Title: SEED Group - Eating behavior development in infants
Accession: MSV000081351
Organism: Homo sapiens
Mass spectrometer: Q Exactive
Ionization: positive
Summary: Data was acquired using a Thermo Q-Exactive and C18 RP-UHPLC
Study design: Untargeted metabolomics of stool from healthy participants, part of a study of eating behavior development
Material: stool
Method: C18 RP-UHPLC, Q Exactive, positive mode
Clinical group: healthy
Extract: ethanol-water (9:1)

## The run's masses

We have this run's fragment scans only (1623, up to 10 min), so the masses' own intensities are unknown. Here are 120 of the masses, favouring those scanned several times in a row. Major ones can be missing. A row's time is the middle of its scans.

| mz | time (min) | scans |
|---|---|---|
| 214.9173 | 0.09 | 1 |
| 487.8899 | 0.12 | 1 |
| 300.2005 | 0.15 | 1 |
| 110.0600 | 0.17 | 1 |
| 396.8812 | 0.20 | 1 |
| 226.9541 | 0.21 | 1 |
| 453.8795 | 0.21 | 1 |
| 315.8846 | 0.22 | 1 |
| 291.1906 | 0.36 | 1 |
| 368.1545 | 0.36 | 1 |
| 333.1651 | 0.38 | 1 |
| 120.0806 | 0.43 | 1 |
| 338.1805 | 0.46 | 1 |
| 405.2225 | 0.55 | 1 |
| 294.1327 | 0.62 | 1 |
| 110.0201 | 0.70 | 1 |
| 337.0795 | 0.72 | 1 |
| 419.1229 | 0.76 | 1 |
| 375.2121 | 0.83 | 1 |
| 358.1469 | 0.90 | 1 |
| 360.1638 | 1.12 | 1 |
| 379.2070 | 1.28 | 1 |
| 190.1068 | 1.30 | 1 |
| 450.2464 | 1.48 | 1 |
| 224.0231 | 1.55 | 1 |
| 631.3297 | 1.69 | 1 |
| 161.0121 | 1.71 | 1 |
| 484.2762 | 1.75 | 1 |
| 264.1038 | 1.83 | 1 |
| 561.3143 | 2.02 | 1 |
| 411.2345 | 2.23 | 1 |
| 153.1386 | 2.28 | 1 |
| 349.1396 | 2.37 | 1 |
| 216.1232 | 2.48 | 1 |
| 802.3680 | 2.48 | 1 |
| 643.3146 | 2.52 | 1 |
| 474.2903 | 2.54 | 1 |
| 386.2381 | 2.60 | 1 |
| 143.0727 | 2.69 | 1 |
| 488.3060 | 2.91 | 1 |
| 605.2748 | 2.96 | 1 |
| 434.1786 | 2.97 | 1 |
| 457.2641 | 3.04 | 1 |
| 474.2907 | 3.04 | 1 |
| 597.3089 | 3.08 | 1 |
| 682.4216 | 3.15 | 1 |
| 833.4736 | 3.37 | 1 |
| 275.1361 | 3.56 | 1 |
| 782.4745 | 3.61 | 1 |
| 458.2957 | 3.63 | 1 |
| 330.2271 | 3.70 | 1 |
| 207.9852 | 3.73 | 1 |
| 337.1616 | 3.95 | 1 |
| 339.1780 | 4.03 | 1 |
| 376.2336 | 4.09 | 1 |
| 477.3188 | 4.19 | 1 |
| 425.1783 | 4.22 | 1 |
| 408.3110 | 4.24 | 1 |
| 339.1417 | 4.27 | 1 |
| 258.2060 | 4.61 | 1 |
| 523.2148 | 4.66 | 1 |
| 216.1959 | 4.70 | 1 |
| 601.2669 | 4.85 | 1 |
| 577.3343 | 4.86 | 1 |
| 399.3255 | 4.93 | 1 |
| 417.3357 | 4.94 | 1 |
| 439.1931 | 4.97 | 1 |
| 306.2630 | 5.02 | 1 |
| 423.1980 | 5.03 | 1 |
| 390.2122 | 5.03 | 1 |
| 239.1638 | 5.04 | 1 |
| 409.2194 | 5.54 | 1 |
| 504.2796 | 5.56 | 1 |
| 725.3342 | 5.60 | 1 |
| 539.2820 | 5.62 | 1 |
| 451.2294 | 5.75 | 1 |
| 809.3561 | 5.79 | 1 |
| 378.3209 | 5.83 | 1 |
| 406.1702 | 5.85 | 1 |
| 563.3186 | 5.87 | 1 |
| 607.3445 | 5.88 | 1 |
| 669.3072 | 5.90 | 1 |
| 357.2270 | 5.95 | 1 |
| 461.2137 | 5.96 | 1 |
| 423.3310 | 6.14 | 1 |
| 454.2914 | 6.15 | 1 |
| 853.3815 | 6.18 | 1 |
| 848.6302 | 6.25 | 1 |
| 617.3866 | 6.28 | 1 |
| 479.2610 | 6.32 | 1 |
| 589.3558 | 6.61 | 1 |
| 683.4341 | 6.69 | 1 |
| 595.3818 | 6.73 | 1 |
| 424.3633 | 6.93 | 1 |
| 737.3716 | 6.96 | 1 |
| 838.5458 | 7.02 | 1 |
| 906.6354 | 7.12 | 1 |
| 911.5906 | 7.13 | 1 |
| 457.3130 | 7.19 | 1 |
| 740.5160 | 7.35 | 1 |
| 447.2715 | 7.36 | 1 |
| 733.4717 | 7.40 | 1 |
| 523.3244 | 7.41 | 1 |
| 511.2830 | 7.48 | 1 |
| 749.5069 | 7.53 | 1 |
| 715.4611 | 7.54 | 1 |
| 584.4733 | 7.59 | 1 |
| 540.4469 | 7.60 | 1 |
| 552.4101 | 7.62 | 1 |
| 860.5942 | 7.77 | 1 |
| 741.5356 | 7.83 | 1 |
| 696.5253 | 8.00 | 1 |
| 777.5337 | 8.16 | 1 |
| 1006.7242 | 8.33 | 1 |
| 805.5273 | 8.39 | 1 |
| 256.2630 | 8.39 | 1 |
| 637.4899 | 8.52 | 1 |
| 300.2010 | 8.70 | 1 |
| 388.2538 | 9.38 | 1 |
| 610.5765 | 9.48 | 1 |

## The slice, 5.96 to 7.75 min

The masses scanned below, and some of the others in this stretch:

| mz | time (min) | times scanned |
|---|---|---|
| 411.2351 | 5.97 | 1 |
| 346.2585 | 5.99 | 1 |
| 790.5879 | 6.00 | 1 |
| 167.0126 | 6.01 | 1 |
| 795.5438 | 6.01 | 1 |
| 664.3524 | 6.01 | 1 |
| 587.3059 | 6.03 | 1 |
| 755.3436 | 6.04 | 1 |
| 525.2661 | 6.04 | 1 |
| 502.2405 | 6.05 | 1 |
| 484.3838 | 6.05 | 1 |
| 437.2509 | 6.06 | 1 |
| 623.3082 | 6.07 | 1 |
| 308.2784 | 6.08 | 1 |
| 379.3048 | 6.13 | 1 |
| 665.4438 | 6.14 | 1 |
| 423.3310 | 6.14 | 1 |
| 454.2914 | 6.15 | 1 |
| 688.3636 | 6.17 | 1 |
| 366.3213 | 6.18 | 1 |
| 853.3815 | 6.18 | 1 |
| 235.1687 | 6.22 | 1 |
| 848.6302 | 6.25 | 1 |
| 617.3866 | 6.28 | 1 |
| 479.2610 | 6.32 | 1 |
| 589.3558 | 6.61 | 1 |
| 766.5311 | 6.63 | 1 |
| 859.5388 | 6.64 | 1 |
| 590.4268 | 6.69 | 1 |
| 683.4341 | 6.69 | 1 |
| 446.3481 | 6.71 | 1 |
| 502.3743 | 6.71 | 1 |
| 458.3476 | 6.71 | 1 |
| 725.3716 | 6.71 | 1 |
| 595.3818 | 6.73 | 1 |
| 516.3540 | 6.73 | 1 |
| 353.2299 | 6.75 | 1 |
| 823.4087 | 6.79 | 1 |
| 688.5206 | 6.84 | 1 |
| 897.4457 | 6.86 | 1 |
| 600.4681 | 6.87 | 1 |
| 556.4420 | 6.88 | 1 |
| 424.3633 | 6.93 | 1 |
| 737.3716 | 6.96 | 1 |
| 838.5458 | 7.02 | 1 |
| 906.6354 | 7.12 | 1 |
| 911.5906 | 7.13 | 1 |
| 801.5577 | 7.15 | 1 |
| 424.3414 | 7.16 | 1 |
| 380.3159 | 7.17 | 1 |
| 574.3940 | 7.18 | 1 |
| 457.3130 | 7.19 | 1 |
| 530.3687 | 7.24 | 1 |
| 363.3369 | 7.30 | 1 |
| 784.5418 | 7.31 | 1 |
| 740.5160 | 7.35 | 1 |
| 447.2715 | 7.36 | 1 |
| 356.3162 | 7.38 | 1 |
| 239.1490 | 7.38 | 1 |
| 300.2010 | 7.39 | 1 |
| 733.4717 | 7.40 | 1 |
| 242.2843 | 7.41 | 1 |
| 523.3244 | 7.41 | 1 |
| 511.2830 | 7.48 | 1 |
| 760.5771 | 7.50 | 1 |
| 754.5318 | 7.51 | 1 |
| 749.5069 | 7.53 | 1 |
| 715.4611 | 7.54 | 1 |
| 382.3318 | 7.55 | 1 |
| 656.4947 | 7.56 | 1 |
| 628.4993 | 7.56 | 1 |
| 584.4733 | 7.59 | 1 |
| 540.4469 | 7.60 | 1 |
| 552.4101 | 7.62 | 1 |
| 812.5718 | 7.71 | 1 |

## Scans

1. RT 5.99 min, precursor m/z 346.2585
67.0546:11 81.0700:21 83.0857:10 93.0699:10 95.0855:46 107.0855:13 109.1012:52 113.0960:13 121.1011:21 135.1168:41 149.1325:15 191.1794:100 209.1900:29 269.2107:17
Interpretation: Likely formula C18H32O5 ([M+NH4]+, ion C18H36NO5+). (p = 0.96).
Annotated peaks:
  269.2107 = C16H29O3+
  209.1900 = C14H25O+
  149.1325 = C11H17+
  135.1168 = C10H15+
  121.1011 = C9H13+
  113.0960 = C7H13O+
  109.1012 = C8H13+
  107.0855 = C8H11+
  95.0855 = C7H11+
  93.0699 = C7H9+
  83.0857 = C6H11+
  81.0700 = C6H9+
  67.0546 = C5H7+

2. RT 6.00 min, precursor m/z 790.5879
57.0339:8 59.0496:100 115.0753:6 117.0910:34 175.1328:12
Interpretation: [M+NH4]+ of C39H80O14, probably CC(O)COC(C)COC(C)COC(C)COC(C)COC(C)COC(C)COC(C)COC(C)COC(C)COC(C)COC(C)COC(C)CO. (p = 0.77).
Possible structures for C39H80O14 [M+NH4]+ (probability):
  CC(O)COC(C)COC(C)COC(C)COC(C)COC(C)COC(C)COC(C)COC(C)COC(C)COC(C)COC(C)COC(C)CO 0.77
  other 0.23
Annotated peaks:
  175.1328 = C9H19O3+
  117.0910 = C6H13O2+
  115.0753 = C6H11O2+
  59.0496 = C3H7O+
  57.0339 = C3H5O+

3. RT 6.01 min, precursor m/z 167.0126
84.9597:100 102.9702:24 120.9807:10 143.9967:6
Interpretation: Reads as inorganic or metal-containing ion. (p = 0.80)

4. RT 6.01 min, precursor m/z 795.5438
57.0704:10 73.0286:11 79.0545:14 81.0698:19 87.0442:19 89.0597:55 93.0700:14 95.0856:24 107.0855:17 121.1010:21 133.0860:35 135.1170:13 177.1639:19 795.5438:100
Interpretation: Elutes with scan 2, and the two masses fit one molecule, C39H80O14, as [M+NH4]+ there and [M+Na]+ here. [M+Na]+ of C39H80O14, probably CC(O)COC(C)COC(C)COC(C)COC(C)COC(C)COC(C)COC(C)COC(C)COC(C)COC(C)COC(C)COC(C)CO. This ion alone may not settle the call. (p = 0.72).
Annotated peaks:
  795.5438 = C39H80NaO14+ (precursor)
  177.1639 = C13H21+
  135.1170 = C10H15+
  121.1010 = C9H13+
  107.0855 = C8H11+
  95.0856 = C7H11+
  93.0700 = C7H9+
  89.0597 = C4H9O2+
  87.0442 = C4H7O2+
  81.0698 = C6H9+
  79.0545 = C6H7+
  73.0286 = C3H5O2+
  57.0704 = C4H9+

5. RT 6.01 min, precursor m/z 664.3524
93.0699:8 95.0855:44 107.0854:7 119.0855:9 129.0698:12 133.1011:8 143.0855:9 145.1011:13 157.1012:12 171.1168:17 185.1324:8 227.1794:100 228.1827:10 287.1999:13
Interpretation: Ranked ion formulas (unconfirmed): C31H54NO14+, score 0.60. If right, neutral C31H50O14, [M+NH4]+. If C31H54NO14+: assigned ions: 287.1999 C19H27O2+, 227.1794 C17H23+, 185.1324 C14H17+, 171.1168 C13H15+, 157.1012 C12H13+, 145.1011 C11H13+, 143.0855 C11H11+, 129.0698 C10H9+, 119.0855 C9H11+, 107.0854 C8H11+, 95.0855 C7H11+, 93.0699 C7H9+.

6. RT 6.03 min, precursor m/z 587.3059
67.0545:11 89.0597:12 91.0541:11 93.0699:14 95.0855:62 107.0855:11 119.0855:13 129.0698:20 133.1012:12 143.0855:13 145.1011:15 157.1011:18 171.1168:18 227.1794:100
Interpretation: Ion formula probably C29H47O12+. (p = 0.59).
Annotated peaks:
  227.1794 = C17H23+
  171.1168 = C13H15+
  157.1011 = C12H13+
  145.1011 = C11H13+
  143.0855 = C11H11+
  129.0698 = C10H9+
  119.0855 = C9H11+
  107.0855 = C8H11+
  95.0855 = C7H11+
  93.0699 = C7H9+
  91.0541 = C7H7+
  89.0597 = C4H9O2+
  67.0545 = C5H7+

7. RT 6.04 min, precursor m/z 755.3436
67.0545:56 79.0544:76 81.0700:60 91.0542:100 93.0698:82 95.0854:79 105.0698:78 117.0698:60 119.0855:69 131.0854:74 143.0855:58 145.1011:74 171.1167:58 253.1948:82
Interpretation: Ion formula probably C35H56NaO16+. This spectrum alone may not be enough to confirm it. (p = 0.60).
Annotated peaks:
  253.1948 = C19H25+
  171.1167 = C13H15+
  145.1011 = C11H13+
  143.0855 = C11H11+
  131.0854 = C10H11+
  119.0855 = C9H11+
  117.0698 = C9H9+
  105.0698 = C8H9+
  95.0854 = C7H11+
  93.0698 = C7H9+
  91.0542 = C7H7+
  81.0700 = C6H9+
  79.0544 = C6H7+
  67.0545 = C5H7+

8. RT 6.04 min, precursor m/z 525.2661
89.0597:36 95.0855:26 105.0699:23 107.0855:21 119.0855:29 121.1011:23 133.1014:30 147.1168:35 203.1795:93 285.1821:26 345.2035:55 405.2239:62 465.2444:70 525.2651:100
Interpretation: Losses from the precursor: C2H4O2 to 465.2444, C6H12O6 to 345.2035. Small ions: 147.1168 C11H15+, 121.1011 C9H13+, 119.0855 C9H11+, 107.0855 C8H11+, 105.0699 C8H9+, 95.0855 C7H11+, 89.0597 C4H9O2+. Possible markers: 89.0597 (polyethylene glycol unit).

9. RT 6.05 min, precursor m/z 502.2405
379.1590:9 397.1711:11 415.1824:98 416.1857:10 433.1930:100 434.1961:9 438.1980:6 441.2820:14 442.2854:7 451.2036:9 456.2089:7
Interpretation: Ranked ion formulas (unconfirmed): C20H41NO11P+, score 0.25.

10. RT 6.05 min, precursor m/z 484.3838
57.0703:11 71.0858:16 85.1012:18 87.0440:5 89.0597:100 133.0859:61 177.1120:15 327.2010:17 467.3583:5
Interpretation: Tentatively CCCCCCCCCCOCCOCCOCCOCCOCCOCCOCCO or a related isomer (C24H50O8, [M+NH4]+). (p = 0.67).
Annotated peaks:
  467.3583 = C24H51O8+
  327.2010 = C14H31O8+
  177.1120 = C8H17O4+
  89.0597 = C4H9O2+
  87.0440 = C4H7O2+
  85.1012 = C6H13+
  71.0858 = C5H11+
  57.0703 = C4H9+

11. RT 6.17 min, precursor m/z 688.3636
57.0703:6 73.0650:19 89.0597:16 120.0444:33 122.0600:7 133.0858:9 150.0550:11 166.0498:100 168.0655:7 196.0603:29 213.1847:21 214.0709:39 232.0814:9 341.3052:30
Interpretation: Small ions: 168.0655 C8H10NO3+, 122.0600 C7H8NO+, 89.0597 C4H9O2+, 73.0650 C4H9O+, 57.0703 C4H9+. Possible markers: 89.0597 (polyethylene glycol unit). Ranked ion formulas (unconfirmed): C44H50NO6+, score 0.14.

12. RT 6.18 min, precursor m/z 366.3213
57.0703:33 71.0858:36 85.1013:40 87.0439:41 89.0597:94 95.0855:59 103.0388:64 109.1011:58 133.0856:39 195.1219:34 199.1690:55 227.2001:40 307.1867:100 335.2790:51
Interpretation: Likely formula C19H40O5 ([M+NH4]+, ion C19H44NO5+). A better scan would help confirm this. (p = 0.72).
Annotated peaks:
  335.2790 = C18H39O5+
  199.1690 = C12H23O2+
  195.1219 = C8H19O5+
  109.1011 = C8H13+
  103.0388 = C4H7O3+
  95.0855 = C7H11+
  87.0439 = C4H7O2+
  85.1013 = C6H13+
  71.0858 = C5H11+
  57.0703 = C4H9+

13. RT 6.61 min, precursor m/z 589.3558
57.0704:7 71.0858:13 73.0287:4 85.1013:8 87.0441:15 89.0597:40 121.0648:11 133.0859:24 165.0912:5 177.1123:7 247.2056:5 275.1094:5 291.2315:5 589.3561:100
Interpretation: Likely formula C28H54O11 ([M+Na]+, ion C28H54NaO11+). (p = 0.79).
Possible structures for C28H54O11 [M+Na]+ (probability):
  CCCCCCCCCCCC(=O)OCCOCCOCCOCCOCCOCCOCCOCC(=O)O 0.22
  other 0.78
Annotated peaks:
  589.3561 = C28H54NaO11+ (precursor)
  291.2315 = C19H31O2+
  275.1094 = C10H20NaO7+
  247.2056 = C17H27O+
  177.1123 = C8H17O4+
  165.0912 = C10H13O2+
  121.0648 = C8H9O+
  89.0597 = C4H9O2+
  87.0441 = C4H7O2+
  85.1013 = C6H13+
  73.0287 = C3H5O2+
  71.0858 = C5H11+
  57.0704 = C4H9+

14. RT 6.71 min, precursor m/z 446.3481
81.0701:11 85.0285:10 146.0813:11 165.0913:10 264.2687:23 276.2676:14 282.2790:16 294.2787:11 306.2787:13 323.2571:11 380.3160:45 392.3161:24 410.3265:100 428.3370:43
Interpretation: Likely formula C24H47NO6 ([M+H]+, ion C24H48NO6+). (p = 0.80).
Annotated peaks:
  428.3370 = C24H46NO5+
  410.3265 = C24H44NO4+
  392.3161 = C24H42NO3+
  380.3160 = C23H42NO3+
  294.2787 = C19H36NO+
  282.2790 = C18H36NO+
  264.2687 = C18H34N+
  165.0913 = C10H13O2+
  146.0813 = C6H12NO3+
  85.0285 = C4H5O2+
  81.0701 = C6H9+

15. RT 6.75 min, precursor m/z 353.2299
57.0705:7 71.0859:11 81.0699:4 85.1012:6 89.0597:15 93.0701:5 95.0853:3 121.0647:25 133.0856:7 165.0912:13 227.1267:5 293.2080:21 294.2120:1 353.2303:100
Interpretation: Ion formula probably C18H34NaO5+. This spectrum alone may not be enough to confirm it. (p = 0.55).
Annotated peaks:
  353.2303 = C18H34NaO5+ (precursor)
  293.2080 = C16H30NaO3+
  227.1267 = C12H19O4+
  165.0912 = C10H13O2+
  121.0647 = C8H9O+
  95.0853 = C7H11+
  93.0701 = C7H9+
  85.1012 = C6H13+
  81.0699 = C6H9+
  71.0859 = C5H11+
  57.0705 = C4H9+

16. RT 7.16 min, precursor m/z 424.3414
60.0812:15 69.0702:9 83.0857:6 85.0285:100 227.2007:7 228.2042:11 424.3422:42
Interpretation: Composition C25H46NO4+; not identified further. (p = 1.00). Class: Fatty Acyls.
Annotated peaks:
  424.3422 = C25H46NO4+ (precursor)
  227.2007 = C14H27O2+
  85.0285 = C4H5O2+
  83.0857 = C6H11+
  69.0702 = C5H9+
  60.0812 = C3H10N+

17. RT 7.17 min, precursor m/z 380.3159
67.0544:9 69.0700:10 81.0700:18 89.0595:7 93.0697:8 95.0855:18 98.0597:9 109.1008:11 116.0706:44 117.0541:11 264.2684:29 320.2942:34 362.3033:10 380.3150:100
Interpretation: Composition C23H42NO3+; not identified further. (p = 0.99).
Annotated peaks:
  380.3150 = C23H42NO3+ (precursor)
  320.2942 = C21H38NO+
  264.2684 = C18H34N+
  117.0541 = C5H9O3+
  116.0706 = C5H10NO2+
  109.1008 = C8H13+
  98.0597 = C5H8NO+
  95.0855 = C7H11+
  93.0697 = C7H9+
  81.0700 = C6H9+
  69.0700 = C5H9+
  67.0544 = C5H7+

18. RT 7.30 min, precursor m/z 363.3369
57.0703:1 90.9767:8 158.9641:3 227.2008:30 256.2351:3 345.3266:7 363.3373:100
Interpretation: Composition C23H43N2O+; not identified further. A better scan would help confirm this.

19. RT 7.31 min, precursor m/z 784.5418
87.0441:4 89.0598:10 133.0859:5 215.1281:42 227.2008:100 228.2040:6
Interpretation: Likely formula C39H74O14 ([M+NH4]+, ion C39H78NO14+). (p = 0.94).
Annotated peaks:
  227.2008 = C14H27O2+
  215.1281 = C11H19O4+
  89.0598 = C4H9O2+
  87.0441 = C4H7O2+

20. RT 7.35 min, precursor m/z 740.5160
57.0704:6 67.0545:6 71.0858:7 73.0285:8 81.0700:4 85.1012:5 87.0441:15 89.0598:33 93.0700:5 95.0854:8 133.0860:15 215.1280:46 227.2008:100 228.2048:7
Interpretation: Likely formula C37H70O13 ([M+NH4]+, ion C37H74NO13+). (p = 0.92). Class: Fatty Acyls.
Possible structures for C37H70O13 [M+NH4]+ (probability):
  CCCCCCCCCCCC(=O)OCCOCCOCCOCCOCCOCCOCCOCCOC(=O)CCCCCCCC(=O)O (in silico) 0.15
  C#CCOCCOCCOCCOCCOCCOCCOCCOCCOCCOCCOCCOC(=O)CCCCCCCCCCC 0.03
  other 0.82
Annotated peaks:
  227.2008 = C14H27O2+
  215.1280 = C11H19O4+
  95.0854 = C7H11+
  93.0700 = C7H9+
  89.0598 = C4H9O2+
  87.0441 = C4H7O2+
  85.1012 = C6H13+
  81.0700 = C6H9+
  73.0285 = C3H5O2+
  71.0858 = C5H11+
  67.0545 = C5H7+
  57.0704 = C4H9+

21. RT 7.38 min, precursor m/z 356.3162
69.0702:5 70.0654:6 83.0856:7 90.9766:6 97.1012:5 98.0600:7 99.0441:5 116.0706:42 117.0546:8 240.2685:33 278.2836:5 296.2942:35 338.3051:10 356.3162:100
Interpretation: Ion formula probably C21H42NO3+. (p = 0.81).
Annotated peaks:
  356.3162 = C21H42NO3+ (precursor)
  338.3051 = C21H40NO2+
  296.2942 = C19H38NO+
  278.2836 = C19H36N+
  240.2685 = C16H34N+
  117.0546 = C5H9O3+
  116.0706 = C5H10NO2+
  99.0441 = C5H7O2+
  98.0600 = C5H8NO+
  97.1012 = C7H13+
  83.0856 = C6H11+
  70.0654 = C4H8N+
  69.0702 = C5H9+

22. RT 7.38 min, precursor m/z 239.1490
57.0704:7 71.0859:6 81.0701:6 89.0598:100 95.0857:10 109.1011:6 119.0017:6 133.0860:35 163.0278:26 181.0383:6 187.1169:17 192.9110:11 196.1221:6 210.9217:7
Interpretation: Likely formula C10H22O6 ([M+H]+, ion C10H23O6+). (p = 0.91).
Possible structures for C10H22O6 [M+H]+ (probability):
  pentaethylene glycol, OCCOCCOCCOCCOCCO 0.43
  other 0.57
Annotated peaks:
  109.1011 = C8H13+
  95.0857 = C7H11+
  89.0598 = C4H9O2+
  81.0701 = C6H9+
  71.0859 = C5H11+
  57.0704 = C4H9+

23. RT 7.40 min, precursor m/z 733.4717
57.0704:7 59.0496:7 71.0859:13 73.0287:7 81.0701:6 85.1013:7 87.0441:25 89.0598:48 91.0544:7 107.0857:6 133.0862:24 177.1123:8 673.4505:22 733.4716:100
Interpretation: Ion formula probably C36H70NaO13+. This ion alone may not settle the call. (p = 0.69).
Annotated peaks:
  733.4716 = C36H70NaO13+ (precursor)
  673.4505 = C34H66NaO11+
  177.1123 = C8H17O4+
  107.0857 = C8H11+
  91.0544 = C7H7+
  89.0598 = C4H9O2+
  87.0441 = C4H7O2+
  85.1013 = C6H13+
  81.0701 = C6H9+
  73.0287 = C3H5O2+
  71.0859 = C5H11+
  59.0496 = C3H7O+
  57.0704 = C4H9+

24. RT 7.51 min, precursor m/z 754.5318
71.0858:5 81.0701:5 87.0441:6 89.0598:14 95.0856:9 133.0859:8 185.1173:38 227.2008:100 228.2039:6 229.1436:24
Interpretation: Likely formula C38H72O13 ([M+NH4]+, ion C38H76NO13+). (p = 0.93).
Possible structures for C38H72O13 [M+NH4]+ (probability):
  CCCCCCCCCCCC(=O)OCCOCCOCCOCCOCCOCCOCCOCCOC(=O)CCCCCCCCC(=O)O (in silico) 0.18
  other 0.82
Annotated peaks:
  229.1436 = C12H21O4+
  227.2008 = C14H27O2+
  185.1173 = C10H17O3+
  95.0856 = C7H11+
  89.0598 = C4H9O2+
  87.0441 = C4H7O2+
  81.0701 = C6H9+
  71.0858 = C5H11+

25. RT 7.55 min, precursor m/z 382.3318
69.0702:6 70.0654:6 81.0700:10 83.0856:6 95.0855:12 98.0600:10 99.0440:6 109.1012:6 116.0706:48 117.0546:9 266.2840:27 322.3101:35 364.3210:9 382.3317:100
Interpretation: Composition C23H44NO3+; not identified further. (p = 0.98).
Annotated peaks:
  382.3317 = C23H44NO3+ (precursor)
  364.3210 = C23H42NO2+
  322.3101 = C21H40NO+
  266.2840 = C18H36N+
  117.0546 = C5H9O3+
  116.0706 = C5H10NO2+
  109.1012 = C8H13+
  99.0440 = C5H7O2+
  98.0600 = C5H8NO+
  95.0855 = C7H11+
  83.0856 = C6H11+
  81.0700 = C6H9+
  70.0654 = C4H8N+
  69.0702 = C5H9+

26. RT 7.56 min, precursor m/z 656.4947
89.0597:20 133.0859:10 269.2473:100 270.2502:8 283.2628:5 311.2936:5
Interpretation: Likely formula C33H66O11 ([M+NH4]+, ion C33H70NO11+). (p = 0.91).
Possible structures for C33H66O11 [M+NH4]+ (probability):
  CCCCCCCCCCCCCCC(=O)OCCOCCOCCOCCOCCOCCOCCOCCOCCO (in silico) 0.16
  CC(C)CCCCCCCCCCCC(=O)OCCOCCOCCOCCOCCOCCOCCOCCOCCO (in silico) 0.03
  other 0.81
Annotated peaks:
  311.2936 = C20H39O2+
  283.2628 = C18H35O2+
  269.2473 = C17H33O2+
  89.0597 = C4H9O2+

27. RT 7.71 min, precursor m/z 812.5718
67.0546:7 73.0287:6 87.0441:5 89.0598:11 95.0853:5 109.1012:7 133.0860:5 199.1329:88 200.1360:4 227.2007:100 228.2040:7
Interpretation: Likely formula C41H78O14 ([M+NH4]+, ion C41H82NO14+). (p = 0.93).
Annotated peaks:
  227.2007 = C14H27O2+
  199.1329 = C11H19O3+
  109.1012 = C8H13+
  95.0853 = C7H11+
  89.0598 = C4H9O2+
  87.0441 = C4H7O2+
  73.0287 = C3H5O2+
  67.0546 = C5H7+

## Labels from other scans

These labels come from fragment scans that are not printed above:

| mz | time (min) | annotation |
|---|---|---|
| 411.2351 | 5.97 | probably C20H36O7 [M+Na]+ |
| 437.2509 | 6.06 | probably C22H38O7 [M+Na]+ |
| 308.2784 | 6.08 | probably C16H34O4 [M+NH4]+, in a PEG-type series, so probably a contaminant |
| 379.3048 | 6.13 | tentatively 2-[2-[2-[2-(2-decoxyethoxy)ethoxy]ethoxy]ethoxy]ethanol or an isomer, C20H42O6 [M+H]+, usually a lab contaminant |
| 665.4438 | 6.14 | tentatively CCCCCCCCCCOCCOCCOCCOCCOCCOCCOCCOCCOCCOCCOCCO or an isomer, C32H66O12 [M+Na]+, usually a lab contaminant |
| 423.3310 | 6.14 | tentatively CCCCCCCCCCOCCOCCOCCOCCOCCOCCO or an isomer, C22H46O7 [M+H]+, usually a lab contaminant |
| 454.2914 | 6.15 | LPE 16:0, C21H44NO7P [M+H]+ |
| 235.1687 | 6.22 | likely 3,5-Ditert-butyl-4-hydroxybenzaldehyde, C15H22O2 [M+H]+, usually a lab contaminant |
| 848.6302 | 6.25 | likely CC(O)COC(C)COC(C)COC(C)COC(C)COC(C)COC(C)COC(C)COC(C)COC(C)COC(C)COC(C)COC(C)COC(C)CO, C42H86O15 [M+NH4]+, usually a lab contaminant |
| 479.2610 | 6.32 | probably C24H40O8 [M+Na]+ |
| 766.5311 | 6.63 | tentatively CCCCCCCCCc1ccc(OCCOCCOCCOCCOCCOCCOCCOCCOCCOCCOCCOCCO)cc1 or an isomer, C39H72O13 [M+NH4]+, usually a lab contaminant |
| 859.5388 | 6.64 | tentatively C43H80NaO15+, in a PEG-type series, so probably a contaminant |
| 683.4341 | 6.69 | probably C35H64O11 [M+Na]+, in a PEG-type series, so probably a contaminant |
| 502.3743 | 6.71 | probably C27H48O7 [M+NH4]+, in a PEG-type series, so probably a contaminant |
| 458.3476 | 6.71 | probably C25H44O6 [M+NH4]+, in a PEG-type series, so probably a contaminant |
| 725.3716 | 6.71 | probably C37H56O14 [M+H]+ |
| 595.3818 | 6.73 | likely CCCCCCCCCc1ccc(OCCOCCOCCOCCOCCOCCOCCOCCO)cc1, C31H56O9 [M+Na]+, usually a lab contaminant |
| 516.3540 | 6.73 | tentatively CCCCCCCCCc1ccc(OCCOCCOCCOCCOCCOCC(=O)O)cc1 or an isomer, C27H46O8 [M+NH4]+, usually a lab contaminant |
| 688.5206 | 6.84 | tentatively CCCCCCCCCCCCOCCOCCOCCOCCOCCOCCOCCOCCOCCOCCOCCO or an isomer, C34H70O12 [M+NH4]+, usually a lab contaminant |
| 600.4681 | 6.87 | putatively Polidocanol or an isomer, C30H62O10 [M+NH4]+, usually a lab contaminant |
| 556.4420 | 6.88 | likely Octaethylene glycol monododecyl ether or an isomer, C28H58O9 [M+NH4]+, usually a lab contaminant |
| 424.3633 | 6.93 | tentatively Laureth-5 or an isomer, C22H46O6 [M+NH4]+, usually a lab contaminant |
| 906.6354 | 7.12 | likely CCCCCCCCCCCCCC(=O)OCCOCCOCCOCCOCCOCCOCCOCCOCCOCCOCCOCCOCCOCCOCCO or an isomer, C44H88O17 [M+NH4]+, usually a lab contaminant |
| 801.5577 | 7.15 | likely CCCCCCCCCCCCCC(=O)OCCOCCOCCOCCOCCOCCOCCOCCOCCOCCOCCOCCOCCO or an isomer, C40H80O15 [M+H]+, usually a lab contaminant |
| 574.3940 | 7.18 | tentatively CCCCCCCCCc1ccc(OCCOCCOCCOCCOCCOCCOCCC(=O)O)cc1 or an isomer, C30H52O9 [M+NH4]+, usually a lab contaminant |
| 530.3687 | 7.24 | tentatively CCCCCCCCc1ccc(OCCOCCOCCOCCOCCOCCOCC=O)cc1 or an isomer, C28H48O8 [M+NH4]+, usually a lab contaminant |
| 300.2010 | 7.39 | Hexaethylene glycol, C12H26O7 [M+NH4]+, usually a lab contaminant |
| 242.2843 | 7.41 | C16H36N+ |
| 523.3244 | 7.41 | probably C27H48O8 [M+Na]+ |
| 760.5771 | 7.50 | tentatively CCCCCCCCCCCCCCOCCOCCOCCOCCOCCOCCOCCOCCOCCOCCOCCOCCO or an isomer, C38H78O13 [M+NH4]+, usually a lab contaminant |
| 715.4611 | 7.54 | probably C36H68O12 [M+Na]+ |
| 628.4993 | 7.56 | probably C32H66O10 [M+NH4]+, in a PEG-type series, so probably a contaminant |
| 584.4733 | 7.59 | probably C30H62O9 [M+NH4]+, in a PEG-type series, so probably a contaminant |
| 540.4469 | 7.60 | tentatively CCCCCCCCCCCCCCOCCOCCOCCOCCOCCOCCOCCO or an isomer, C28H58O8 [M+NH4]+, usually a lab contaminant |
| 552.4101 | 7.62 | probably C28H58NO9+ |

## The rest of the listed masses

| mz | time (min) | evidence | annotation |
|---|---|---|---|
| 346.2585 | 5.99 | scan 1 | probably C18H32O5 [M+NH4]+ |
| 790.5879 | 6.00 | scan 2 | likely CC(O)COC(C)COC(C)COC(C)COC(C)COC(C)COC(C)COC(C)COC(C)COC(C)COC(C)COC(C)COC(C)CO, C39H80O14 [M+NH4]+, usually a lab contaminant |
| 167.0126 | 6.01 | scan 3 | probably an inorganic or metal-containing ion |
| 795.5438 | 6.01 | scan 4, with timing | probably [M+Na]+ of the molecule that gives 790.5879 (C39H80O14), usually a lab contaminant |
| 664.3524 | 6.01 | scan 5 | not assigned |
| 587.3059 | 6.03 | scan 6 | tentatively C29H47O12+ |
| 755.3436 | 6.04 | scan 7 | tentatively C35H56NaO16+ |
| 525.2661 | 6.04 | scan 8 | not assigned |
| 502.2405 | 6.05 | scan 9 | not assigned |
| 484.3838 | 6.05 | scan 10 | tentatively CCCCCCCCCCOCCOCCOCCOCCOCCOCCOCCO or an isomer, C24H50O8 [M+NH4]+, usually a lab contaminant |
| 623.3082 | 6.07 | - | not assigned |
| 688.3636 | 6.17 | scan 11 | not assigned |
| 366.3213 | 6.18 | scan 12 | probably C19H40O5 [M+NH4]+ |
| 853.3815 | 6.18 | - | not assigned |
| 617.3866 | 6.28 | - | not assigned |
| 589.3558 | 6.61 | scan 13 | probably C28H54O11 [M+Na]+ |
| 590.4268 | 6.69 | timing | probably [M+NH4]+ of the molecule that gives 595.3818 (likely CCCCCCCCCc1ccc(OCCOCCOCCOCCOCCOCCOCCOCCO)cc1), usually a lab contaminant |
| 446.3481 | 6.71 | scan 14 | probably C24H47NO6 [M+H]+ |
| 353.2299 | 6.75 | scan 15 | tentatively C18H34NaO5+ |
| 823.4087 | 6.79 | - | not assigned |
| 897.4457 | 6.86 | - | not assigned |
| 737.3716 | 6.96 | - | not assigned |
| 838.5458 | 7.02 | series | likely a PEG-type polymer or detergent, in a series 44.026 Da apart in neutral mass |
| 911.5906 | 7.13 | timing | probably [M+Na]+ of the molecule that gives 906.6354 (C44H88O17), usually a lab contaminant |
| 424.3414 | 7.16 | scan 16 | C25H46NO4+ |
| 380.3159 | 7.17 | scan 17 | C23H42NO3+ |
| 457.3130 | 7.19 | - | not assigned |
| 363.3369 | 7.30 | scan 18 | probably C23H43N2O+ |
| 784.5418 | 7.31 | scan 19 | probably C39H74O14 [M+NH4]+ |
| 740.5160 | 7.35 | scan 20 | probably C37H70O13 [M+NH4]+ |
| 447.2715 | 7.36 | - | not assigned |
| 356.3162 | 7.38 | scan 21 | tentatively C21H42NO3+ |
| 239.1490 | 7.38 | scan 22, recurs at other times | probably C10H22O6 [M+H]+ (perhaps background, or a peak's tail) |
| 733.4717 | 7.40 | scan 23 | tentatively C36H70NaO13+ |
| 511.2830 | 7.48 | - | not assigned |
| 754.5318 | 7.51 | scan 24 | probably C38H72O13 [M+NH4]+ |
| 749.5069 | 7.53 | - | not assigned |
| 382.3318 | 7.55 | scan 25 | C23H44NO3+ |
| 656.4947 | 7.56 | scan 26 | probably C33H66O11 [M+NH4]+ |
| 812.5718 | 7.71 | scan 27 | probably C41H78O14 [M+NH4]+ |

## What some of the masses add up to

- At 6.00 min, 2 masses probably come from one molecule, likely CC(O)COC(C)COC(C)COC(C)COC(C)COC(C)COC(C)COC(C)COC(C)COC(C)COC(C)COC(C)COC(C)CO (C39H80O14), usually a lab contaminant: 790.5879 [M+NH4]+ and 795.5438 [M+Na]+.
- At 6.73 min, 2 masses probably come from one molecule, likely CCCCCCCCCc1ccc(OCCOCCOCCOCCOCCOCCOCCOCCO)cc1 (C31H56O9), usually a lab contaminant: 595.3818 [M+Na]+ and 590.4268 [M+NH4]+.
- At 7.12 min, 2 masses probably come from one molecule, likely CCCCCCCCCCCCCC(=O)OCCOCCOCCOCCOCCOCCOCCOCCOCCOCCOCCOCCOCCOCCOCCO or an isomer (C44H88O17), usually a lab contaminant: 906.6354 [M+NH4]+ and 911.5906 [M+Na]+.